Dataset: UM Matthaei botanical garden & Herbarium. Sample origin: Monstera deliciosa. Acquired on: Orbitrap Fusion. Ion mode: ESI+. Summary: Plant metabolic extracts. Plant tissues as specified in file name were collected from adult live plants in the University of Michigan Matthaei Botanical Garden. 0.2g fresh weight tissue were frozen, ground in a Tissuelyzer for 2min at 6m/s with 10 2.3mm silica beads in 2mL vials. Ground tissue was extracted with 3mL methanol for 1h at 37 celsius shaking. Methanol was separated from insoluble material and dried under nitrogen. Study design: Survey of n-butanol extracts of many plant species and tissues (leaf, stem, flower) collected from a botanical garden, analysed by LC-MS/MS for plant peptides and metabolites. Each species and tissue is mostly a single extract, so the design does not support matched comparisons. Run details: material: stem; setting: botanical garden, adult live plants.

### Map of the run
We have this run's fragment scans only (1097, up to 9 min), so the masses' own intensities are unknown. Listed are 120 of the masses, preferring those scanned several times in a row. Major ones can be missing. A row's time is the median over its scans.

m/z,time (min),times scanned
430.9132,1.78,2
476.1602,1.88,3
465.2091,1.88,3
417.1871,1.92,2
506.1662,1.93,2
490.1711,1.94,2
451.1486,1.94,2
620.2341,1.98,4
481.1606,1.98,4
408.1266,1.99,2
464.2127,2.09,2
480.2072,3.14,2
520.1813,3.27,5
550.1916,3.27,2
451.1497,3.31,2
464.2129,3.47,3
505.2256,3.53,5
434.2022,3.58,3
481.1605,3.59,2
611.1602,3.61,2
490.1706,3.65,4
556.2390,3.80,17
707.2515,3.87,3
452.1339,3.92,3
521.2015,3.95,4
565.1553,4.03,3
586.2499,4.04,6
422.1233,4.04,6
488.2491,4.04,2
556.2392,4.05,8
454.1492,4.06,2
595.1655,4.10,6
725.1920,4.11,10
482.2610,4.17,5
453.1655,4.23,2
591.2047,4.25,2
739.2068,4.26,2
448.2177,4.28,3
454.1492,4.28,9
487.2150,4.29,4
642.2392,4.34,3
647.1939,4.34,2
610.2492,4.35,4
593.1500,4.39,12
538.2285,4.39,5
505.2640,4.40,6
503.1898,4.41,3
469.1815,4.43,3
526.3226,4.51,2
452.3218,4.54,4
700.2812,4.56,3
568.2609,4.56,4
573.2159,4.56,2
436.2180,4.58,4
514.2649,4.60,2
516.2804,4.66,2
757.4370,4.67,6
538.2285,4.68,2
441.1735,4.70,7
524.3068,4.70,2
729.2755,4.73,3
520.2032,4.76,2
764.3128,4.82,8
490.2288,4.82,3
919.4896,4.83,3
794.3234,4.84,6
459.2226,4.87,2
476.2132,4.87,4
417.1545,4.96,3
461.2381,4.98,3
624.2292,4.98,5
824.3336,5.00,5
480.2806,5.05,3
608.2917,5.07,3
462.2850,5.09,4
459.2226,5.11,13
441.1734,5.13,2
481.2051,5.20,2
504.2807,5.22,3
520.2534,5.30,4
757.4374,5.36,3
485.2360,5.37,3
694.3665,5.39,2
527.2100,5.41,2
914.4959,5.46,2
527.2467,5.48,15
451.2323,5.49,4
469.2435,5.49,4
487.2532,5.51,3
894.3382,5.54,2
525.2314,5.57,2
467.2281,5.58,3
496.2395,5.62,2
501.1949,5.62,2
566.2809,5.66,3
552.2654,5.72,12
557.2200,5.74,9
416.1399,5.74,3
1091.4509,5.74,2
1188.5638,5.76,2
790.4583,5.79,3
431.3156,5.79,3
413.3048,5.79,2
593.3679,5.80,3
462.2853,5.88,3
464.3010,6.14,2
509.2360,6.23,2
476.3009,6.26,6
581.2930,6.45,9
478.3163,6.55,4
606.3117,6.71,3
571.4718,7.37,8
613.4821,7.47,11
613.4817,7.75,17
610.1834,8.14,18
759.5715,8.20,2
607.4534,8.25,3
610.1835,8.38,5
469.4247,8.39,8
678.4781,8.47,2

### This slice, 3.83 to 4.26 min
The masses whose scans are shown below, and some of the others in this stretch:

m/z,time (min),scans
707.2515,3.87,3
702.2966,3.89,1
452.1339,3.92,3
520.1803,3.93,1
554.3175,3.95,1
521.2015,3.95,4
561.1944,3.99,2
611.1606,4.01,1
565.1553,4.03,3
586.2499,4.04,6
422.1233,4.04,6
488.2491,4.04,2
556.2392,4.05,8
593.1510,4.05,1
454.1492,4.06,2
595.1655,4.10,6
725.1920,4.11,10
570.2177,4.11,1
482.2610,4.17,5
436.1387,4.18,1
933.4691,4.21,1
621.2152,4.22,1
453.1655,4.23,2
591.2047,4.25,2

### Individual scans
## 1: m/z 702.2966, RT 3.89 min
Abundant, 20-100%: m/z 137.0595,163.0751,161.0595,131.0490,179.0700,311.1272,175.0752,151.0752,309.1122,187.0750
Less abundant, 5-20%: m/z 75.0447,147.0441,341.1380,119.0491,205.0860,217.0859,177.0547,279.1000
Ion C32H48NO16+, likely [M+NH4]+ of C32H44O16; structure open. Confidence 0.95.
Fragment ions: 75.0447 = C3H7O2+; 119.0491 = C8H7O+; 131.0490 = C9H7O+; 137.0595 = C8H9O2+; 147.0441 = C9H7O2+; 151.0752 = C9H11O2+; 161.0595 = C10H9O2+; 163.0751 = C10H11O2+; 175.0752 = C11H11O2+; 177.0547 = C10H9O3+; 179.0700 = C10H11O3+; 187.0750 = C12H11O2+; 205.0860 = C12H13O3+; 217.0859 = C13H13O3+; 309.1122 = C19H17O4+; 311.1272 = C19H19O4+; 341.1380 = C20H21O5+

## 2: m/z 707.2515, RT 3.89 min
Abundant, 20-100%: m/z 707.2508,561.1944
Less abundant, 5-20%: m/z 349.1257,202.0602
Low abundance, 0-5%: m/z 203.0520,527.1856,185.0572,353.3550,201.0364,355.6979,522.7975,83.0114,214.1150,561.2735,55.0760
Appears at about the same time as scan 1, and together they fit one molecule, C32H44O16, as [M+NH4]+ there and [M+Na]+ here. The ion is then C32H44NaO16+.
Fragment ions: 185.0572 = C10H10NaO2+; 201.0364 = C6H10NaO6+; 202.0602 = C10H11NaO3+•; 203.0520 = C6H12NaO6+; 349.1257 = C16H22NaO7+; 561.1944 = C26H34NaO12+ (C6H10O4 lost); 707.2508 = precursor

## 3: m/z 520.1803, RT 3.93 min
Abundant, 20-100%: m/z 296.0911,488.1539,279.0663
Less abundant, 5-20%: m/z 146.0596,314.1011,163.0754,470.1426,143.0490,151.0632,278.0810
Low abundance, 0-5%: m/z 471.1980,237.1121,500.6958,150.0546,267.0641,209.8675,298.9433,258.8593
Ion C25H30NO11+, likely [M+H]+ of C25H29NO11; structure open. A better scan would help confirm this. Confidence 0.72.
Fragment ions: 143.0490 = C10H7O+; 146.0596 = C9H8NO+; 163.0754 = C10H11O2+; 237.1121 = C13H17O4+; 278.0810 = C17H12NO3+; 279.0663 = C17H11O4+; 296.0911 = C17H14NO4+; 314.1011 = C17H16NO5+; 470.1426 = C24H24NO9+; 488.1539 = C24H26NO10+ (CH4O lost)

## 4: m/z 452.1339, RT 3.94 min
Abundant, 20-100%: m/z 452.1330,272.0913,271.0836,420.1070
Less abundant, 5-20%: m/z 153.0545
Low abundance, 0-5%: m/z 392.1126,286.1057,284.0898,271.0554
Neutral losses: CH4O to 420.1070. Tentative formulas, best first: C24H22NO8+ 0.87; C16H26N3O10S+ 0.08. Under C24H22NO8+: fragment formulas: 420.1070 C23H18NO7+, 392.1126 C22H18NO6+, 272.0913 C15H14NO4+, 153.0545 C8H9O3+.

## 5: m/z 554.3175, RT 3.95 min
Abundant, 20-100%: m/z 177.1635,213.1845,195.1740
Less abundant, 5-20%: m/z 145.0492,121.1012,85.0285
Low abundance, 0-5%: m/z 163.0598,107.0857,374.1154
Ion C25H48NO12+, likely [M+NH4]+ of C25H44O12; structure open. Confidence 0.99.
Fragment ions: 85.0285 = C4H5O2+; 107.0857 = C8H11+; 121.1012 = C9H13+; 145.0492 = C6H9O4+; 163.0598 = C6H11O5+; 177.1635 = C13H21+; 195.1740 = C13H23O+; 213.1845 = C13H25O2+

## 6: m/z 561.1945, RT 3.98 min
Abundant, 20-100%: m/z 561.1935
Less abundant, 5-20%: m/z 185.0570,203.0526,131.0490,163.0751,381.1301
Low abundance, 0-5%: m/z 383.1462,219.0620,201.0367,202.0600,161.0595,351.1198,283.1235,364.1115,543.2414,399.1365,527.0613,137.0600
Ion C26H34NaO12+, likely [M+Na]+ of C26H34O12; structure open. Confidence 0.97.
Fragment ions: 131.0490 = C9H7O+; 137.0600 = C8H9O2+; 161.0595 = C10H9O2+; 163.0751 = C10H11O2+; 185.0570 = C10H10NaO2+; 201.0367 = C6H10NaO6+; 202.0600 = C10H11NaO3+•; 203.0526 = C6H12NaO6+; 219.0620 = C10H12NaO4+; 351.1198 = C19H20NaO5+; 381.1301 = C20H22NaO6+ (C6H12O6 lost); 383.1462 = C20H24NaO6+ (C6H10O6 lost); 561.1935 = precursor
Chance of each structure for C26H34O12 [M+Na]+: COc1ccc(C(OC2OC(CO)C(O)C(O)C2O)C(CO)Oc2ccc(C=CCO)cc2OC)cc1O: 9%; COc1cc(C(OC2OC(CO)C(O)C(O)C2O)C(CO)Oc2ccc(C=CCO)cc2OC)ccc1O: 8%; none of these: 83%

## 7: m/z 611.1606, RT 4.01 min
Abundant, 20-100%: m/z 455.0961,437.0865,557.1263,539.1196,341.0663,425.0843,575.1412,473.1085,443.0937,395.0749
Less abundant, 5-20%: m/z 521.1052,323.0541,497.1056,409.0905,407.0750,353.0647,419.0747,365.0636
The ion is C27H31O16+.

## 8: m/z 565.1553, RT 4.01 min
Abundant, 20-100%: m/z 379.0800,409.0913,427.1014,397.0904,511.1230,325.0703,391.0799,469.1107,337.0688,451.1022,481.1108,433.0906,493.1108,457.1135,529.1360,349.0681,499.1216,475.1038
The ion is C26H29O14+. Confidence 1.00. Likely class: Flavonoids.
Fragment ions: 325.0703 = C18H13O6+; 397.0904 = C21H17O8+ (C5H12O6 lost); 427.1014 = C22H19O9+ (C4H10O5 lost); 433.0906 = C24H17O8+; 451.1022 = C24H19O9+; 457.1135 = C23H21O10+ (C3H8O4 lost); 469.1107 = C24H21O10+; 475.1038 = C26H19O9+; 481.1108 = C25H21O10+; 493.1108 = C26H21O10+; 499.1216 = C25H23O11+; 511.1230 = C26H23O11+ (3 H2O lost); 529.1360 = C26H25O12+ (2 H2O lost)

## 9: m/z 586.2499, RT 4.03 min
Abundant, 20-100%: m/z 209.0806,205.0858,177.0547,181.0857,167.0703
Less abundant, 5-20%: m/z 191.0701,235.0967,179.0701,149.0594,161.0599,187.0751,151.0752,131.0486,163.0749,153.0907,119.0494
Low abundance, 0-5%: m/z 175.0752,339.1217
Tentatively COc1cc(C=CCO)ccc1OC(CO)C(OC1OC(CO)C(O)C(O)C1O)c1cc(OC)c(O)c(OC)c1 or a related isomer (C27H36O13, [M+NH4]+). Confidence 0.52.
Fragment ions: 119.0494 = C8H7O+; 131.0486 = C9H7O+; 149.0594 = C9H9O2+; 151.0752 = C9H11O2+; 153.0907 = C9H13O2+; 161.0599 = C10H9O2+; 163.0749 = C10H11O2+; 167.0703 = C9H11O3+; 175.0752 = C11H11O2+; 177.0547 = C10H9O3+; 179.0701 = C10H11O3+; 181.0857 = C10H13O3+; 187.0751 = C12H11O2+; 191.0701 = C11H11O3+; 205.0858 = C12H13O3+; 209.0806 = C11H13O4+; 235.0967 = C13H15O4+
Chance of each structure for C27H36O13 [M+NH4]+: COc1cc(C=CCO)ccc1OC(CO)C(OC1OC(CO)C(O)C(O)C1O)c1cc(OC)c(O)c(OC)c1: 15%; COc1cc(C=CCO)ccc1OC(CO)C(O)c1cc(OC)c(OC2OC(CO)C(O)C(O)C2O)c(OC)c1: 7%; Guaiacylglycerol beta-sinapyl ether 7-O-glucoside, COc1cc(C(OC2OC(CO)C(O)C(O)C2O)C(CO)Oc2c(OC)cc(C=CCO)cc2OC)ccc1O: 4%; Citrusin B, COc1cc(C(O)C(CO)Oc2c(OC)cc(C=CCO)cc2OC)ccc1OC1OC(CO)C(O)C(O)C1O: 3%; none of these: 71%

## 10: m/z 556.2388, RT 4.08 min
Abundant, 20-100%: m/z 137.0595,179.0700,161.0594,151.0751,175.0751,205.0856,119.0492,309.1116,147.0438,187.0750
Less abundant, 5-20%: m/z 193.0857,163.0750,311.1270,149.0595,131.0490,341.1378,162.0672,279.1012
Elutes with scan 6, and together they fit one molecule, C26H34O12, as [M+Na]+ there and [M+NH4]+ here. Tentatively COc1cc(C(OC2OC(CO)C(O)C(O)C2O)C(CO)Oc2ccc(C=CCO)cc2OC)ccc1O or a related isomer (C26H34O12, [M+NH4]+). Confidence 0.53.
Fragment ions: 119.0492 = C8H7O+; 131.0490 = C9H7O+; 137.0595 = C8H9O2+; 147.0438 = C9H7O2+; 149.0595 = C9H9O2+; 151.0751 = C9H11O2+; 161.0594 = C10H9O2+; 162.0672 = C10H10O2+•; 163.0750 = C10H11O2+; 175.0751 = C11H11O2+; 179.0700 = C10H11O3+; 187.0750 = C12H11O2+; 193.0857 = C11H13O3+; 205.0856 = C12H13O3+; 279.1012 = C18H15O3+

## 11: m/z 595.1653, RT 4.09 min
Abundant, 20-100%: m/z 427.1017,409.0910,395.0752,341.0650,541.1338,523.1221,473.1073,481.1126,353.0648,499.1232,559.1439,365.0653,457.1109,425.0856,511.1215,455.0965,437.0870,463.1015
The ion is C27H31O15+. Confidence 1.00.
Fragment ions: 341.0650 = C18H13O7+; 353.0648 = C19H13O7+; 427.1017 = C22H19O9+ (C5H12O6 lost); 457.1109 = C23H21O10+ (C4H10O5 lost); 463.1015 = C25H19O9+; 473.1073 = C23H21O11+ (C4H10O4 lost); 481.1126 = C25H21O10+; 499.1232 = C25H23O11+; 511.1215 = C26H23O11+; 523.1221 = C27H23O11+; 541.1338 = C27H25O12+ (3 H2O lost); 559.1439 = C27H27O13+ (2 H2O lost)

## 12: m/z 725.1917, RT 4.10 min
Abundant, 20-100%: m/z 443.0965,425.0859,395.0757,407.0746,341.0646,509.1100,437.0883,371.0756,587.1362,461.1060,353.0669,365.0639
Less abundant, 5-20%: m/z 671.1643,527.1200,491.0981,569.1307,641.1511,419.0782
Ion C32H37O19+, likely [M+H]+ of C32H36O19; structure open. Confidence 0.99. Likely class: Flavonoids.
Fragment ions: 341.0646 = C18H13O7+; 353.0669 = C19H13O7+; 365.0639 = C20H13O7+; 371.0756 = C19H15O8+; 395.0757 = C21H15O8+; 407.0746 = C22H15O8+; 425.0859 = C22H17O9+; 437.0883 = C23H17O9+; 443.0965 = C22H19O10+; 461.1060 = C22H21O11+; 527.1200 = C26H23O12+ (C6H14O7 lost); 641.1511 = C31H29O15+
Chance of each structure for C32H36O19 [M+H]+: CC(O)(CC(=O)O)CC(=O)OCC1OC(c2c(O)c(C3OCC(O)C(O)C3O)c3oc(-c4ccc(O)c(O)c4)cc(=O)c3c2O)C(O)C(O)C1O (in silico): 9%; CC(O)(CC(=O)O)CC(=O)OCC1OC(c2c(O)c(C3OCC(O)C(O)C3O)c(O)c3c(=O)cc(-c4ccc(O)c(O)c4)oc23)C(O)C(O)C1O (in silico): 4%; none of these: 87%

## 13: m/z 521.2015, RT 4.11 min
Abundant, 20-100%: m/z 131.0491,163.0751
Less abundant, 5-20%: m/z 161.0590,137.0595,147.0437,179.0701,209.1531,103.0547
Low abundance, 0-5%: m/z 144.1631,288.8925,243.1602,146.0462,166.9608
Appears at about the same time as scan 6, and together they fit one molecule, C26H34O12, as [M+Na]+ there and [M+H-H2O]+ here. That would make the ion C26H33O11+.
Fragment ions: 103.0547 = C8H7+; 131.0491 = C9H7O+; 137.0595 = C8H9O2+; 147.0437 = C9H7O2+; 161.0590 = C10H9O2+; 163.0751 = C10H11O2+; 179.0701 = C10H11O3+; 209.1531 = C13H21O2+

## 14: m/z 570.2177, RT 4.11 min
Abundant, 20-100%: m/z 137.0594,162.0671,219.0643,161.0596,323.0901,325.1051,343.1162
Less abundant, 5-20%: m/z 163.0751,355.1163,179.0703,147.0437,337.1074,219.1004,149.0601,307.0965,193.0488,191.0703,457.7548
Ion C26H36NO13+, likely [M+NH4]+ of C26H32O13; structure open. Confidence 0.94.
Fragment ions: 137.0594 = C8H9O2+; 147.0437 = C9H7O2+; 149.0601 = C9H9O2+; 161.0596 = C10H9O2+; 162.0671 = C10H10O2+•; 163.0751 = C10H11O2+; 179.0703 = C10H11O3+; 191.0703 = C11H11O3+; 193.0488 = C10H9O4+; 219.0643 = C12H11O4+; 307.0965 = C19H15O4+; 343.1162 = C19H19O6+
Chance of each structure for C26H32O13 [M+NH4]+: COc1cc(C=CC(=O)O)ccc1OC(CO)C(O)c1ccc(OC2OC(CO)C(O)C(O)C2O)c(OC)c1: 8%; COc1cc(C(OC2OC(CO)C(O)C(O)C2O)C(CO)Oc2ccc(C=CC(=O)O)cc2OC)ccc1O (in silico): 5%; none of these: 87%

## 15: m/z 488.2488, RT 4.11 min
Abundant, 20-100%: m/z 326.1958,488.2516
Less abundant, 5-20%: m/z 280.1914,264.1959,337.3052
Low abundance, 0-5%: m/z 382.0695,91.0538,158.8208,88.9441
Best ion formula, uncertain: C23H38NO10+. Confidence 0.53.
Fragment ions: 264.1959 = C16H26NO2+; 280.1914 = C16H26NO3+; 326.1958 = C17H28NO5+ (C6H10O5 lost); 488.2516 = precursor

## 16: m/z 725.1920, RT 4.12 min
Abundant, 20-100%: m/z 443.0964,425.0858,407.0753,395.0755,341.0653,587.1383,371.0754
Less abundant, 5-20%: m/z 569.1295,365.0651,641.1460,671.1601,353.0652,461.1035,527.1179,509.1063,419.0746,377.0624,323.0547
Ion C32H37O19+, likely [M+H]+ of C32H36O19; structure open. Confidence 0.98. Likely class: Flavonoids.
Fragment ions: 323.0547 = C18H11O6+; 341.0653 = C18H13O7+; 353.0652 = C19H13O7+; 365.0651 = C20H13O7+; 371.0754 = C19H15O8+; 395.0755 = C21H15O8+; 407.0753 = C22H15O8+; 425.0858 = C22H17O9+; 443.0964 = C22H19O10+; 527.1179 = C26H23O12+ (C6H14O7 lost); 587.1383 = C28H27O14+ (C4H10O5 lost); 671.1601 = C32H31O16+ (3 H2O lost)
Chance of each structure for C32H36O19 [M+H]+: CC(O)(CC(=O)O)CC(=O)OCC1OC(c2c(O)c(C3OCC(O)C(O)C3O)c3oc(-c4ccc(O)c(O)c4)cc(=O)c3c2O)C(O)C(O)C1O (in silico): 9%; CC(O)(CC(=O)O)CC(=O)OCC1OC(c2c(O)c(C3OCC(O)C(O)C3O)c(O)c3c(=O)cc(-c4ccc(O)c(O)c4)oc23)C(O)C(O)C1O (in silico): 4%; none of these: 87%

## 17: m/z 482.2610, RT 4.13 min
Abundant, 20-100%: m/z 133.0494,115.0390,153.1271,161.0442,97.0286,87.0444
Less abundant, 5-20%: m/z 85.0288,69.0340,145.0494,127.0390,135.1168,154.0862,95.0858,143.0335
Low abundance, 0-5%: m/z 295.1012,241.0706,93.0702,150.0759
Ion C21H40NO11+, likely [M+NH4]+ of C21H36O11; structure open. Confidence 0.94.
Fragment ions: 69.0340 = C4H5O+; 85.0288 = C4H5O2+; 87.0444 = C4H7O2+; 95.0858 = C7H11+; 97.0286 = C5H5O2+; 115.0390 = C5H7O3+; 127.0390 = C6H7O3+; 133.0494 = C5H9O4+; 135.1168 = C10H15+; 143.0335 = C6H7O4+; 145.0494 = C6H9O4+; 153.1271 = C10H17O+; 154.0862 = C8H12NO2+; 161.0442 = C6H9O5+; 241.0706 = C11H13O6+; 295.1012 = C11H19O9+ (C10H21NO2 lost)

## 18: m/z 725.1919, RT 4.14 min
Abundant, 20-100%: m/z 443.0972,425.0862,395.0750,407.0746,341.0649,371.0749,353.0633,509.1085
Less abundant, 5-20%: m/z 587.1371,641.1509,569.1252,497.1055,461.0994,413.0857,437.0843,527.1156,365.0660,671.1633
Ion C32H37O19+, likely [M+H]+ of C32H36O19; structure open. Confidence 0.99. Likely class: Flavonoids.
Fragment ions: 341.0649 = C18H13O7+; 365.0660 = C20H13O7+; 371.0749 = C19H15O8+; 395.0750 = C21H15O8+; 407.0746 = C22H15O8+; 413.0857 = C21H17O9+; 425.0862 = C22H17O9+; 443.0972 = C22H19O10+; 497.1055 = C25H21O11+; 587.1371 = C28H27O14+ (C4H10O5 lost); 641.1509 = C31H29O15+; 671.1633 = C32H31O16+ (3 H2O lost)
Chance of each structure for C32H36O19 [M+H]+: CC(O)(CC(=O)O)CC(=O)OCC1OC(c2c(O)c(C3OCC(O)C(O)C3O)c3oc(-c4ccc(O)c(O)c4)cc(=O)c3c2O)C(O)C(O)C1O (in silico): 9%; CC(O)(CC(=O)O)CC(=O)OCC1OC(c2c(O)c(C3OCC(O)C(O)C3O)c(O)c3c(=O)cc(-c4ccc(O)c(O)c4)oc23)C(O)C(O)C1O (in silico): 4%; none of these: 87%

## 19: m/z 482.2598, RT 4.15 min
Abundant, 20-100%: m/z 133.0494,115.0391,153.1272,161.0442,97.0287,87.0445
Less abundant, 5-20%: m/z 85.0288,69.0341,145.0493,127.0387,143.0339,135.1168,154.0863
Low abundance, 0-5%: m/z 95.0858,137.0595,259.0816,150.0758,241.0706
Ion C21H40NO11+, likely [M+NH4]+ of C21H36O11; structure open. Confidence 0.94.
Fragment ions: 69.0341 = C4H5O+; 85.0288 = C4H5O2+; 87.0445 = C4H7O2+; 95.0858 = C7H11+; 97.0287 = C5H5O2+; 115.0391 = C5H7O3+; 127.0387 = C6H7O3+; 133.0494 = C5H9O4+; 135.1168 = C10H15+; 137.0595 = C8H9O2+; 143.0339 = C6H7O4+; 145.0493 = C6H9O4+; 153.1272 = C10H17O+; 154.0863 = C8H12NO2+; 161.0442 = C6H9O5+

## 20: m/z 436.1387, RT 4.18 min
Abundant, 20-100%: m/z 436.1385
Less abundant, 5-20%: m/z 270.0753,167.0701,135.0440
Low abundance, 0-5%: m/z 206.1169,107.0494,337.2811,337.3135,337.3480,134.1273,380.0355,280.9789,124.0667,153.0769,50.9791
The ion is C24H22NO7+. This ion alone may not settle the call. Confidence 0.95.
Fragment ions: 107.0494 = C7H7O+; 135.0440 = C8H7O2+; 167.0701 = C9H11O3+; 206.1169 = C12H16NO2+; 270.0753 = C15H12NO4+ (C9H10O3 lost); 436.1385 = precursor

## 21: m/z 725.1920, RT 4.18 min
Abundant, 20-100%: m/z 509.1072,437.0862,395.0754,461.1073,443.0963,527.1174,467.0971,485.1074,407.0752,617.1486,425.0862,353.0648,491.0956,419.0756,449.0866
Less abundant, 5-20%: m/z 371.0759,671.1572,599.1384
Ion C32H37O19+, likely [M+H]+ of C32H36O19; structure open. Confidence 0.98. Likely class: Flavonoids.
Fragment ions: 353.0648 = C19H13O7+; 371.0759 = C19H15O8+; 395.0754 = C21H15O8+; 407.0752 = C22H15O8+; 425.0862 = C22H17O9+; 437.0862 = C23H17O9+; 443.0963 = C22H19O10+; 461.1073 = C22H21O11+; 467.0971 = C24H19O10+; 485.1074 = C24H21O11+; 527.1174 = C26H23O12+ (C6H14O7 lost); 599.1384 = C29H27O14+; 617.1486 = C29H29O15+ (C3H8O4 lost)
Chance of each structure for C32H36O19 [M+H]+: CC(O)(CC(=O)O)CC(=O)OCC1OC(c2c(O)c(C3OCC(O)C(O)C3O)c3oc(-c4ccc(O)c(O)c4)cc(=O)c3c2O)C(O)C(O)C1O (in silico): 9%; CC(O)(CC(=O)O)CC(=O)OCC1OC(c2c(O)c(C3OCC(O)C(O)C3O)c(O)c3c(=O)cc(-c4ccc(O)c(O)c4)oc23)C(O)C(O)C1O (in silico): 4%; none of these: 87%

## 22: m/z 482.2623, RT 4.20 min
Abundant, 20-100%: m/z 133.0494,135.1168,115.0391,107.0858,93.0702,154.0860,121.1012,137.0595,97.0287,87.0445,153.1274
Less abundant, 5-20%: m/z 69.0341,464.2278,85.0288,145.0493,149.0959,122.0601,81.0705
The ion is C21H40NO11+. Confidence 1.00. Likely class: Prenol lipids.
Fragment ions: 69.0341 = C4H5O+; 81.0705 = C6H9+; 85.0288 = C4H5O2+; 87.0445 = C4H7O2+; 93.0702 = C7H9+; 97.0287 = C5H5O2+; 107.0858 = C8H11+; 115.0391 = C5H7O3+; 121.1012 = C9H13+; 133.0494 = C5H9O4+; 135.1168 = C10H15+; 137.0595 = C8H9O2+; 145.0493 = C6H9O4+; 149.0959 = C10H13O+; 153.1274 = C10H17O+; 154.0860 = C8H12NO2+

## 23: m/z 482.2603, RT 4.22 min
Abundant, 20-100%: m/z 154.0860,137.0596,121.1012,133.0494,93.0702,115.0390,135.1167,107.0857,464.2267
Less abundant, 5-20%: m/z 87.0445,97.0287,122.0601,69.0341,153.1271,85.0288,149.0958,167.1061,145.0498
The ion is C21H40NO11+. A better scan would help confirm this. Confidence 0.94.
Fragment ions: 69.0341 = C4H5O+; 85.0288 = C4H5O2+; 87.0445 = C4H7O2+; 93.0702 = C7H9+; 97.0287 = C5H5O2+; 107.0857 = C8H11+; 115.0390 = C5H7O3+; 121.1012 = C9H13+; 133.0494 = C5H9O4+; 135.1167 = C10H15+; 137.0596 = C8H9O2+; 145.0498 = C6H9O4+; 149.0958 = C10H13O+; 153.1271 = C10H17O+; 154.0860 = C8H12NO2+; 167.1061 = C10H15O2+; 464.2267 = C21H36O11+•

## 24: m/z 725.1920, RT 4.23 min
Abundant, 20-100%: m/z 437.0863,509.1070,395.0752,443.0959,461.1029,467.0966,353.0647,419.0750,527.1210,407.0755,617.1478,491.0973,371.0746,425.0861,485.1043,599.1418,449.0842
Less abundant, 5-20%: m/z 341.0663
Ion C32H37O19+, likely [M+H]+ of C32H36O19; structure open. Confidence 0.98. Likely class: Flavonoids.
Fragment ions: 341.0663 = C18H13O7+; 353.0647 = C19H13O7+; 371.0746 = C19H15O8+; 395.0752 = C21H15O8+; 407.0755 = C22H15O8+; 425.0861 = C22H17O9+; 437.0863 = C23H17O9+; 443.0959 = C22H19O10+; 467.0966 = C24H19O10+; 599.1418 = C29H27O14+; 617.1478 = C29H29O15+ (C3H8O4 lost)
Chance of each structure for C32H36O19 [M+H]+: CC(O)(CC(=O)O)CC(=O)OCC1OC(c2c(O)c(C3OCC(O)C(O)C3O)c3oc(-c4ccc(O)c(O)c4)cc(=O)c3c2O)C(O)C(O)C1O (in silico): 9%; CC(O)(CC(=O)O)CC(=O)OCC1OC(c2c(O)c(C3OCC(O)C(O)C3O)c(O)c3c(=O)cc(-c4ccc(O)c(O)c4)oc23)C(O)C(O)C1O (in silico): 4%; none of these: 87%

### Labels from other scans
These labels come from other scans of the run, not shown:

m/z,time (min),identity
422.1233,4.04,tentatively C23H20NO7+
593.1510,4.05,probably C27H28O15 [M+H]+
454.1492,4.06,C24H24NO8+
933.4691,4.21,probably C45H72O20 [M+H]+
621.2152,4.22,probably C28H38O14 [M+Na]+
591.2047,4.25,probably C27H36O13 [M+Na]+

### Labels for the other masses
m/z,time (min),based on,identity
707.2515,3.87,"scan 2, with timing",probably [M+Na]+ of the molecule that gives 702.2966 (C32H44O16)
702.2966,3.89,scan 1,probably C32H44O16 [M+NH4]+
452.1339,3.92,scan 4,no label
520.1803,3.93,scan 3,probably C25H29NO11 [M+H]+
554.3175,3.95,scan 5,probably C25H44O12 [M+NH4]+
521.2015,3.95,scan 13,C26H33O11+
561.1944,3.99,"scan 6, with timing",probably [M+Na]+ of the molecule that gives 556.2392 (C26H34O12)
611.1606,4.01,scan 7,probably C27H31O16+
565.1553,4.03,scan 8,C26H29O14+
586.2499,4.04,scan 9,"tentatively COc1cc(C=CCO)ccc1OC(CO)C(OC1OC(CO)C(O)C(O)C1O)c1cc(OC)c(O)c(OC)c1 or an isomer, C27H36O13 [M+NH4]+"
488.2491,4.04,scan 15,tentatively C23H38NO10+
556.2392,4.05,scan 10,"tentatively COc1cc(C(OC2OC(CO)C(O)C(O)C2O)C(CO)Oc2ccc(C=CCO)cc2OC)ccc1O or an isomer, C26H34O12 [M+NH4]+"
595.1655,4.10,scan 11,C27H31O15+
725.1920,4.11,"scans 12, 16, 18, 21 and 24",probably C32H36O19 [M+H]+
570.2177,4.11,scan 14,probably C26H32O13 [M+NH4]+
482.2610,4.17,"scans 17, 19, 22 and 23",probably C21H36O11 [M+NH4]+
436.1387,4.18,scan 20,probably C24H22NO7+
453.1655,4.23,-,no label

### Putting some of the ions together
- At 3.89 min, 2 masses probably come from one molecule, C32H44O16: 702.2966 [M+NH4]+ and 707.2515 [M+Na]+.
- At 4.05 min, 2 masses probably come from one molecule, tentatively COc1cc(C(OC2OC(CO)C(O)C(O)C2O)C(CO)Oc2ccc(C=CCO)cc2OC)ccc1O or an isomer (C26H34O12): 556.2392 [M+NH4]+ and 561.1944 [M+Na]+.